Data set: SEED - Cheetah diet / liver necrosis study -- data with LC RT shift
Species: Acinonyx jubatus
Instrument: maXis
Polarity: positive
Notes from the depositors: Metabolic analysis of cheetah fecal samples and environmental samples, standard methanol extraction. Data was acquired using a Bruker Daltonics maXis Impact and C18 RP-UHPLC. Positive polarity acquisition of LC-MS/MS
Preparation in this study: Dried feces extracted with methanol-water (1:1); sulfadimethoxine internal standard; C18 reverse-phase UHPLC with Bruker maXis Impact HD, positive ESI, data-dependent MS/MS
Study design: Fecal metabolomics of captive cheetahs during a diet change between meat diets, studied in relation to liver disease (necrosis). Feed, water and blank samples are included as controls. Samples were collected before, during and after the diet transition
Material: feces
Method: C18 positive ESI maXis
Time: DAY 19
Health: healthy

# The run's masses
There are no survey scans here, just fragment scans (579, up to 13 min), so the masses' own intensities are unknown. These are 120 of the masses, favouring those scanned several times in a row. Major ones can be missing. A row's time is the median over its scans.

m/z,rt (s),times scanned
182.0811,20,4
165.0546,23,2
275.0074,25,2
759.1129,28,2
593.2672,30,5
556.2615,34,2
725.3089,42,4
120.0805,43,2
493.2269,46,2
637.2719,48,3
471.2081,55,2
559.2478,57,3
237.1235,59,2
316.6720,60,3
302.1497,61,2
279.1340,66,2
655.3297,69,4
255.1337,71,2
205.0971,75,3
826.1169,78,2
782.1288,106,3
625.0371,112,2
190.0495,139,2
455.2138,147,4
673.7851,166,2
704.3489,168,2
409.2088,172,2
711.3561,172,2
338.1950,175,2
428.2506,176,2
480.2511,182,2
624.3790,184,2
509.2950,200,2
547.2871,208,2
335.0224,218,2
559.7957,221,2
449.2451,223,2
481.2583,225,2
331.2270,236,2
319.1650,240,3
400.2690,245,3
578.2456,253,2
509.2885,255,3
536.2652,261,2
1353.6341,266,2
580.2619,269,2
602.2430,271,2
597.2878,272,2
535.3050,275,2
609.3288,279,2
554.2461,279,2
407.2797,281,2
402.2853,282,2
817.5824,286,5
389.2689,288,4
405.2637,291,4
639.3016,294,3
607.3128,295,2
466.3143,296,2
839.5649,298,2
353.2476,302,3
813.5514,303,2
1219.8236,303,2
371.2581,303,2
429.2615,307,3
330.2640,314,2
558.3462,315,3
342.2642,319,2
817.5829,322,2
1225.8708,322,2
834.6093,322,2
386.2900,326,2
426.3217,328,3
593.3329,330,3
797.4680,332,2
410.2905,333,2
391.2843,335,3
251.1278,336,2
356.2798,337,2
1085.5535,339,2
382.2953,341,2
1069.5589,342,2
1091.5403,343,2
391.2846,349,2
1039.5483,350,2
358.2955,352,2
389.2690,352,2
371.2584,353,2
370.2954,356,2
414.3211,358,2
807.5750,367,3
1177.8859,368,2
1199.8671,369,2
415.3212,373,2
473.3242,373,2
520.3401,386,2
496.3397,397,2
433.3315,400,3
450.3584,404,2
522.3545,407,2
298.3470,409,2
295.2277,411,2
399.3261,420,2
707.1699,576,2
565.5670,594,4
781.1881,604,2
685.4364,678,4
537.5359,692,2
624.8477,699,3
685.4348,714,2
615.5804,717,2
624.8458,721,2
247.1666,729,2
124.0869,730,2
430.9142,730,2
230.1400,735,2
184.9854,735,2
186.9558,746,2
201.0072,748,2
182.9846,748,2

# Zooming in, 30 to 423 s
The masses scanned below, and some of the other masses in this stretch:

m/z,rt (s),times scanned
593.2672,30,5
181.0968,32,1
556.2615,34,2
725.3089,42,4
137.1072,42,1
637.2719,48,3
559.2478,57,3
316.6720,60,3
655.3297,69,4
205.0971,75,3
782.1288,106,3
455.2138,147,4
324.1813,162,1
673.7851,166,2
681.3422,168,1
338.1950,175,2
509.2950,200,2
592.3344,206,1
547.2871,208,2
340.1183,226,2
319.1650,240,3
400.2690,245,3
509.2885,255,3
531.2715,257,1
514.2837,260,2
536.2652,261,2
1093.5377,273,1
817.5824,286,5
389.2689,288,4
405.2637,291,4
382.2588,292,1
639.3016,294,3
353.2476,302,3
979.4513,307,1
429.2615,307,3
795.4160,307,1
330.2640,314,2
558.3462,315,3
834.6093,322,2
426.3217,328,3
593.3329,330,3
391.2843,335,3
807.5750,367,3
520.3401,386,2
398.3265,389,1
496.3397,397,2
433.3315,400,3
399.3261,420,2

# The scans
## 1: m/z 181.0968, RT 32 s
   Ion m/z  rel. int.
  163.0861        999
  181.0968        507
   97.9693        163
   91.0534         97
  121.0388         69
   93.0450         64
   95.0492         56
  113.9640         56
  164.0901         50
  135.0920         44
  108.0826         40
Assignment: Ion formula C9H13N2O2+; adduct and structure open. Estimated probability 1.00.
Peaks:
- 91.0534 = C7H7+ (loss of C2H6N2O2)
- 93.0450 = C5H5N2+ (loss of C4H8O2)
- 95.0492 = C6H7O+ (loss of C3H6N2O)
- 121.0388 = C6H5N2O+ (loss of C3H8O)
- 135.0920 = C8H11N2+ (loss of CH2O2)
- 163.0861 = C9H11N2O+ (loss of H2O)
- 181.0968 = C9H13N2O2+ (precursor)

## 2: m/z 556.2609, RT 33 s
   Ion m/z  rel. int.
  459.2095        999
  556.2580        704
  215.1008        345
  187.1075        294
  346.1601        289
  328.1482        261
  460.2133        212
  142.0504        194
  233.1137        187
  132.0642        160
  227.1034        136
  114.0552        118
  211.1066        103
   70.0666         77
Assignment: Likely formula C24H37N5O10 ([M+H]+, ion C24H38N5O10+). Estimated probability 0.96.
Chance of each structure for C24H37N5O10 [M+H]+:
- 0.18 CC(O)C(NC(=O)C1CC(O)CN1C(=O)C1CC(O)CN1C(=O)C1CCCN1)C(=O)N1CC(O)CC1C(=O)O (in silico)
- 0.82 none of these
Peaks:
- 114.0552 = C5H8NO2+
- 142.0504 = C6H8NO3+
- 187.1075 = C8H15N2O3+
- 211.1066 = C8H13N5O2+•
- 215.1008 = C7H13N5O3+•
- 227.1034 = C10H15N2O4+
- 233.1137 = C9H17N2O5+
- 346.1601 = C14H24N3O7+
- 556.2580 = C24H38N5O10+ (precursor)

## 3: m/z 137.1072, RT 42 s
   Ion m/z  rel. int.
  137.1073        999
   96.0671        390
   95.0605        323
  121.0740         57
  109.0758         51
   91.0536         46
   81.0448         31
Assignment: Likely formula C8H12N2 ([M+H]+, ion C8H13N2+).

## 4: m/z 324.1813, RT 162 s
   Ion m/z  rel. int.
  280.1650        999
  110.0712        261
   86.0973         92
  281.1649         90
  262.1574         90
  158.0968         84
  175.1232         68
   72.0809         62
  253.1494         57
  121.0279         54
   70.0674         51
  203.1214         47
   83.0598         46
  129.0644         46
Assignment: Low-mass fragments fit 158.0968 C11H12N+, 110.0712 C5H8N3+, 72.0809 C4H10N+. Often a marker: 110.0712 (histidine immonium); isomers are possible.

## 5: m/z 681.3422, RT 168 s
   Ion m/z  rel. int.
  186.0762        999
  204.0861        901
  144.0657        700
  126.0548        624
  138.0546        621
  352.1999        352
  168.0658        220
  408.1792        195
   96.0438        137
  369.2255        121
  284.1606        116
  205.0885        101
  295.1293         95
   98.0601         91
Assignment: Low-mass fragments fit 168.0658 C8H10NO3+, 144.0657 C6H10NO3+, 138.0546 C7H8NO2+, 126.0548 C6H8NO2+, 98.0601 C5H8NO+.

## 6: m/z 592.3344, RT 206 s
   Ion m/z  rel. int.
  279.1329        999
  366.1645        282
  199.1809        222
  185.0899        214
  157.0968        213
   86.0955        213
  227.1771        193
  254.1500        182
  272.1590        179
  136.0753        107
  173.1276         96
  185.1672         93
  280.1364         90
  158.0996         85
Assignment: Likely formula C29H45N5O8 ([M+H]+, ion C29H46N5O8+). Estimated probability 0.95.
Chance of each structure for C29H45N5O8 [M+H]+:
- 0.05 CCC(C)C(N)C(=O)NC(C(=O)NC(CO)C(=O)N1CCCC1C(=O)NC(Cc1ccc(O)cc1)C(=O)O)C(C)CC (in silico)
- 0.04 CC(C)CC(N)C(=O)NC(CC(C)C)C(=O)NC(CO)C(=O)N1CCCC1C(=O)NC(Cc1ccc(O)cc1)C(=O)O (in silico)
- 0.03 CCC(C)C(NC(=O)C(N)CC(C)C)C(=O)NC(CO)C(=O)N1CCCC1C(=O)NC(Cc1ccc(O)cc1)C(=O)O (in silico)
- 0.88 none of these
Peaks:
- 86.0955 = C5H12N+
- 136.0753 = C8H10NO+
- 157.0968 = C7H13N2O2+
- 173.1276 = C8H17N2O2+
- 185.0899 = C6H11N5O2+•
- 199.1809 = C11H23N2O+
- 254.1500 = C12H20N3O3+
- 279.1329 = C14H19N2O4+
- 366.1645 = C17H24N3O6+

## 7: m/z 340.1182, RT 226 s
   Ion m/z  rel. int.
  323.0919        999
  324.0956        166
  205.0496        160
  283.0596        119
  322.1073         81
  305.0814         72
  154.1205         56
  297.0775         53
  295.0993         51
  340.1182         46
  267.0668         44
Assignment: Ion formula C19H18NO5+; adduct and structure open. Estimated probability 1.00.
Peaks:
- 205.0496 = C11H9O4+
- 283.0596 = C16H11O5+ (loss of C3H7N)
- 305.0814 = C19H13O4+ (loss of H2O + NH3)
- 322.1073 = C19H16NO4+ (loss of H2O)
- 323.0919 = C19H15O5+ (loss of NH3)
- 340.1182 = C19H18NO5+ (precursor)

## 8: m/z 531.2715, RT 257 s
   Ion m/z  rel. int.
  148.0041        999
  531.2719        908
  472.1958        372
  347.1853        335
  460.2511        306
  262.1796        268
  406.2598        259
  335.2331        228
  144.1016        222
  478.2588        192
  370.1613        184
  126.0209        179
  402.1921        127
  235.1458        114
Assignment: Likely formula C23H44N2O8S ([M+Na]+, ion C23H44N2NaO8S+). Another ion of the same compound would help confirm this. Estimated probability 0.90.
Peaks:
- 144.1016 = C7H14NO2+
- 148.0041 = C2H7NNaO3S+
- 262.1796 = C16H24NO2+
- 402.1921 = C17H33NNaO6S+
- 472.1958 = C20H35NNaO8S+ (loss of C3H9N)
- 531.2719 = C23H44N2NaO8S+ (precursor)

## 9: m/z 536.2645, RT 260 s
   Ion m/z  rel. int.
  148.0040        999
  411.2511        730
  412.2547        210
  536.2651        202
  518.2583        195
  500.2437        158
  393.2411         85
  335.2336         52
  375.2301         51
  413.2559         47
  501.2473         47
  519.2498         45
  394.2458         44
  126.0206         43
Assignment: Ion formula C26H43NNaO7S+; adduct and structure open. Estimated probability 0.99. Likely class: Steroids and steroid derivatives.
Peaks:
- 148.0040 = C2H7NNaO3S+
- 335.2336 = C22H32NaO+
- 411.2511 = C24H36NaO4+
- 536.2651 = C26H43NNaO7S+ (precursor)

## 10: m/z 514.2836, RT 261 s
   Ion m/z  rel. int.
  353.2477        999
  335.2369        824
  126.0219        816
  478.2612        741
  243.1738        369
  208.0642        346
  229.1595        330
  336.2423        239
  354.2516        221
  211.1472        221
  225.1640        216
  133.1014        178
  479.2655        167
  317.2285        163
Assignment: [M+H]+ of C26H43NO7S; best candidate, uncertain: 7-oxo-taurodeoxycholate, CC(CCC(=O)NCCS(=O)(=O)O)C1CCC2C3C(=O)CC4CC(O)CCC4(C)C3CC(O)C12C. Estimated probability 0.64. Likely class: Steroids and steroid derivatives.
Chance of each structure for C26H43NO7S [M+H]+:
- 0.64 7-oxo-taurodeoxycholate, CC(CCC(=O)NCCS(=O)(=O)O)C1CCC2C3C(=O)CC4CC(O)CCC4(C)C3CC(O)C12C
- 0.36 none of these
Peaks:
- 126.0219 = C2H8NO3S+
- 133.1014 = C10H13+
- 208.0642 = C7H14NO4S+
- 211.1472 = C16H19+
- 225.1640 = C17H21+
- 229.1595 = C16H21O+
- 243.1738 = C17H23O+
- 317.2285 = C21H33S+
- 335.2369 = C24H31O+
- 353.2477 = C24H33O2+
- 478.2612 = C26H40NO5S+ (loss of 2 H2O)

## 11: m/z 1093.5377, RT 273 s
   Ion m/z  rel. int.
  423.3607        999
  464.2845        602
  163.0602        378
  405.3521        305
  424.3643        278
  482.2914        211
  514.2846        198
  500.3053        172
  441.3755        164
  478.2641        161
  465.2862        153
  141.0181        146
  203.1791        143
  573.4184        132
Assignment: Low-mass fragments fit 163.0602 C6H11O5+, 141.0181 C6H5O4+. Often a marker: 163.0602 (hexose oxonium); isomers are possible.

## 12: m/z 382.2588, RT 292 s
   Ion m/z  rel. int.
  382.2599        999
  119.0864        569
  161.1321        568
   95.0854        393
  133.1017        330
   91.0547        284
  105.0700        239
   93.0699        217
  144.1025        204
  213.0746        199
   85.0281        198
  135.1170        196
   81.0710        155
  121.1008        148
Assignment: Ion formula C21H36NO5+; adduct and structure open. Estimated probability 0.99.
Peaks:
- 85.0281 = C4H5O2+
- 91.0547 = C7H7+
- 93.0699 = C7H9+
- 95.0854 = C7H11+
- 105.0700 = C8H9+
- 119.0864 = C9H11+
- 121.1008 = C9H13+
- 133.1017 = C10H13+
- 135.1170 = C10H15+
- 144.1025 = C7H14NO2+
- 161.1321 = C12H17+
- 382.2599 = C21H36NO5+ (precursor)

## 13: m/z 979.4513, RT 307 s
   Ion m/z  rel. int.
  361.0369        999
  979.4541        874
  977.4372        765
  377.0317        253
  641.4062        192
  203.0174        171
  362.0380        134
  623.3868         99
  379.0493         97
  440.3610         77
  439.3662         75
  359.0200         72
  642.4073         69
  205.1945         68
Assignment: [M+Na]+ of C47H72O20; probably Betavulgaroside III, CC1(C)CCC2(C(=O)OC3OC(CO)C(O)C(O)C3O)CCC3(C)C(=CCC4C5(C)CCC(OC6OC(C(=O)O)C(O)C(OC(OCC(=O)O)C(O)C(=O)O)C6O)C(C)(C)C5CCC43C)C2C1 or a near isomer. Estimated probability 0.74. Likely class: Prenol lipids.
Peaks:
- 205.1945 = C15H25+
- 361.0369 = C11H14NaO12+
- 377.0317 = C11H14NaO13+
- 641.4062 = C38H57O8+
- 979.4541 = C47H72NaO20+ (precursor)

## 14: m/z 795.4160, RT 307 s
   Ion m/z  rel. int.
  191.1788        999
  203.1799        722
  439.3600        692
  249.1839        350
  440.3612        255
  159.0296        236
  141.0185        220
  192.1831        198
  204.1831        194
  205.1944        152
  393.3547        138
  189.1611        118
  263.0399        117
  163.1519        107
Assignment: Likely formula C41H62O15 ([M+H]+, ion C41H63O15+). Estimated probability 0.88.
Chance of each structure for C41H62O15 [M+H]+:
- 0.52 Betavulgaroside IV, CC1(C)CCC2(C(=O)O)CCC3(C)C(=CCC4C5(C)CCC(OC6OC(C(=O)O)C(O)C(OC(OCC(=O)O)C(O)C(=O)O)C6O)C(C)(C)C5CCC43C)C2C1
- 0.48 none of these
Peaks:
- 141.0185 = C6H5O4+
- 159.0296 = C6H7O5+
- 191.1788 = C14H23+
- 203.1799 = C15H23+
- 205.1944 = C15H25+
- 249.1839 = C16H25O2+
- 263.0399 = C9H11O9+

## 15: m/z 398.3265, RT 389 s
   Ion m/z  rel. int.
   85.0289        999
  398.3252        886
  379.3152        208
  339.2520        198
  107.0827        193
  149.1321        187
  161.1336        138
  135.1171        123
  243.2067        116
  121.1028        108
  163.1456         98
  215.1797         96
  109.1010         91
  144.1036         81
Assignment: Ion formula C23H44NO4+; adduct and structure open. Estimated probability 0.99. Likely class: Fatty Acyls.
Peaks:
- 85.0289 = C4H5O2+
- 109.1010 = C8H13+
- 135.1171 = C10H15+
- 149.1321 = C11H17+
- 215.1797 = C16H23+
- 339.2520 = C20H35O4+ (loss of C3H9N)
- 398.3252 = C23H44NO4+ (precursor)

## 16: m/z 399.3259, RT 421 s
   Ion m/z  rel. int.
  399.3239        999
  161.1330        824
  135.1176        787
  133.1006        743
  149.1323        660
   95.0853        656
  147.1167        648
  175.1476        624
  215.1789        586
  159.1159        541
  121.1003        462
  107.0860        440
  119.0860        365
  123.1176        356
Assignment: Ion formula C27H43O2+; adduct and structure open. Estimated probability 1.00.
Peaks:
- 95.0853 = C7H11+
- 107.0860 = C8H11+
- 119.0860 = C9H11+
- 121.1003 = C9H13+
- 123.1176 = C9H15+
- 133.1006 = C10H13+
- 135.1176 = C10H15+
- 147.1167 = C11H15+
- 149.1323 = C11H17+
- 159.1159 = C12H15+
- 161.1330 = C12H17+
- 175.1476 = C13H19+
- 215.1789 = C16H23+
- 399.3239 = C27H43O2+ (precursor)

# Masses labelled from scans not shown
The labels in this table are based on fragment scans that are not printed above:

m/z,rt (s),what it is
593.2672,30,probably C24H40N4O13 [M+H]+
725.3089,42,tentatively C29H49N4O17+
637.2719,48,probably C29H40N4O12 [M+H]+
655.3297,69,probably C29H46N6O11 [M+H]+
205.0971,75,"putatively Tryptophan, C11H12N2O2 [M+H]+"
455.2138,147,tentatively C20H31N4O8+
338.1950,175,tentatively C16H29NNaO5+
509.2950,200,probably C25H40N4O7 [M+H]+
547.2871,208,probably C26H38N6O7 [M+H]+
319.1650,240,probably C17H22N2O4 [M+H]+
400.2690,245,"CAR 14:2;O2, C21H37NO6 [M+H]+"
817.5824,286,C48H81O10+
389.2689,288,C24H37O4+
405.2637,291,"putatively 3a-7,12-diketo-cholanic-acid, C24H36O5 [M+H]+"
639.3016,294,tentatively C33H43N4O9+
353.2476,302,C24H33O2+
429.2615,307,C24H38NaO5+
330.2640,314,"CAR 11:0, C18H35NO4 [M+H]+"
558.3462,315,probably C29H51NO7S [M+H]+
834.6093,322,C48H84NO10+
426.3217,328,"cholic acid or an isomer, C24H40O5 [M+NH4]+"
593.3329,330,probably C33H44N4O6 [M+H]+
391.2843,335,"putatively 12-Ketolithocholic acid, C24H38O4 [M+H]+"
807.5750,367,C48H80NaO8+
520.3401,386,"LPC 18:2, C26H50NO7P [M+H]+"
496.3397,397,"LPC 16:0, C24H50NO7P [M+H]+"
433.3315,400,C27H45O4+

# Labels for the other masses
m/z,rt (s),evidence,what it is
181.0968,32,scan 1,C9H13N2O2+
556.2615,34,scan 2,probably C24H37N5O10 [M+H]+
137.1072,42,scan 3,probably C8H12N2 [M+H]+
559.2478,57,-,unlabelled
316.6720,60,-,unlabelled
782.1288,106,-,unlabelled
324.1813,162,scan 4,unlabelled
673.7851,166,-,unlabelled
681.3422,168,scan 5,unlabelled
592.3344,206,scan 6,probably C29H45N5O8 [M+H]+
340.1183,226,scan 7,C19H18NO5+
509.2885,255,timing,probably [M+H]+ of the molecule that gives 531.2715 (C23H44N2O8S)
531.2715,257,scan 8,probably C23H44N2O8S [M+Na]+
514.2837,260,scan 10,"tentatively 7-oxo-taurodeoxycholate, C26H43NO7S [M+H]+"
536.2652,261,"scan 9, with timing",probably [M+Na]+ of the molecule that gives 514.2837 (tentatively 7-oxo-taurodeoxycholate)
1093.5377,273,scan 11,unlabelled
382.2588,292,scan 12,C21H36NO5+
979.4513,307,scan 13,"likely Betavulgaroside III or an isomer, C47H72O20 [M+Na]+"
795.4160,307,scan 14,probably C41H62O15 [M+H]+
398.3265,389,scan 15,C23H44NO4+
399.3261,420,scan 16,C27H43O2+

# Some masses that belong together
- At 257 s, 2 masses probably come from one molecule, C23H44N2O8S: 531.2715 [M+Na]+ and 509.2885 [M+H]+.
- At 260 s, 2 masses probably come from one molecule, tentatively 7-oxo-taurodeoxycholate (C26H43NO7S): 514.2837 [M+H]+ and 536.2652 [M+Na]+.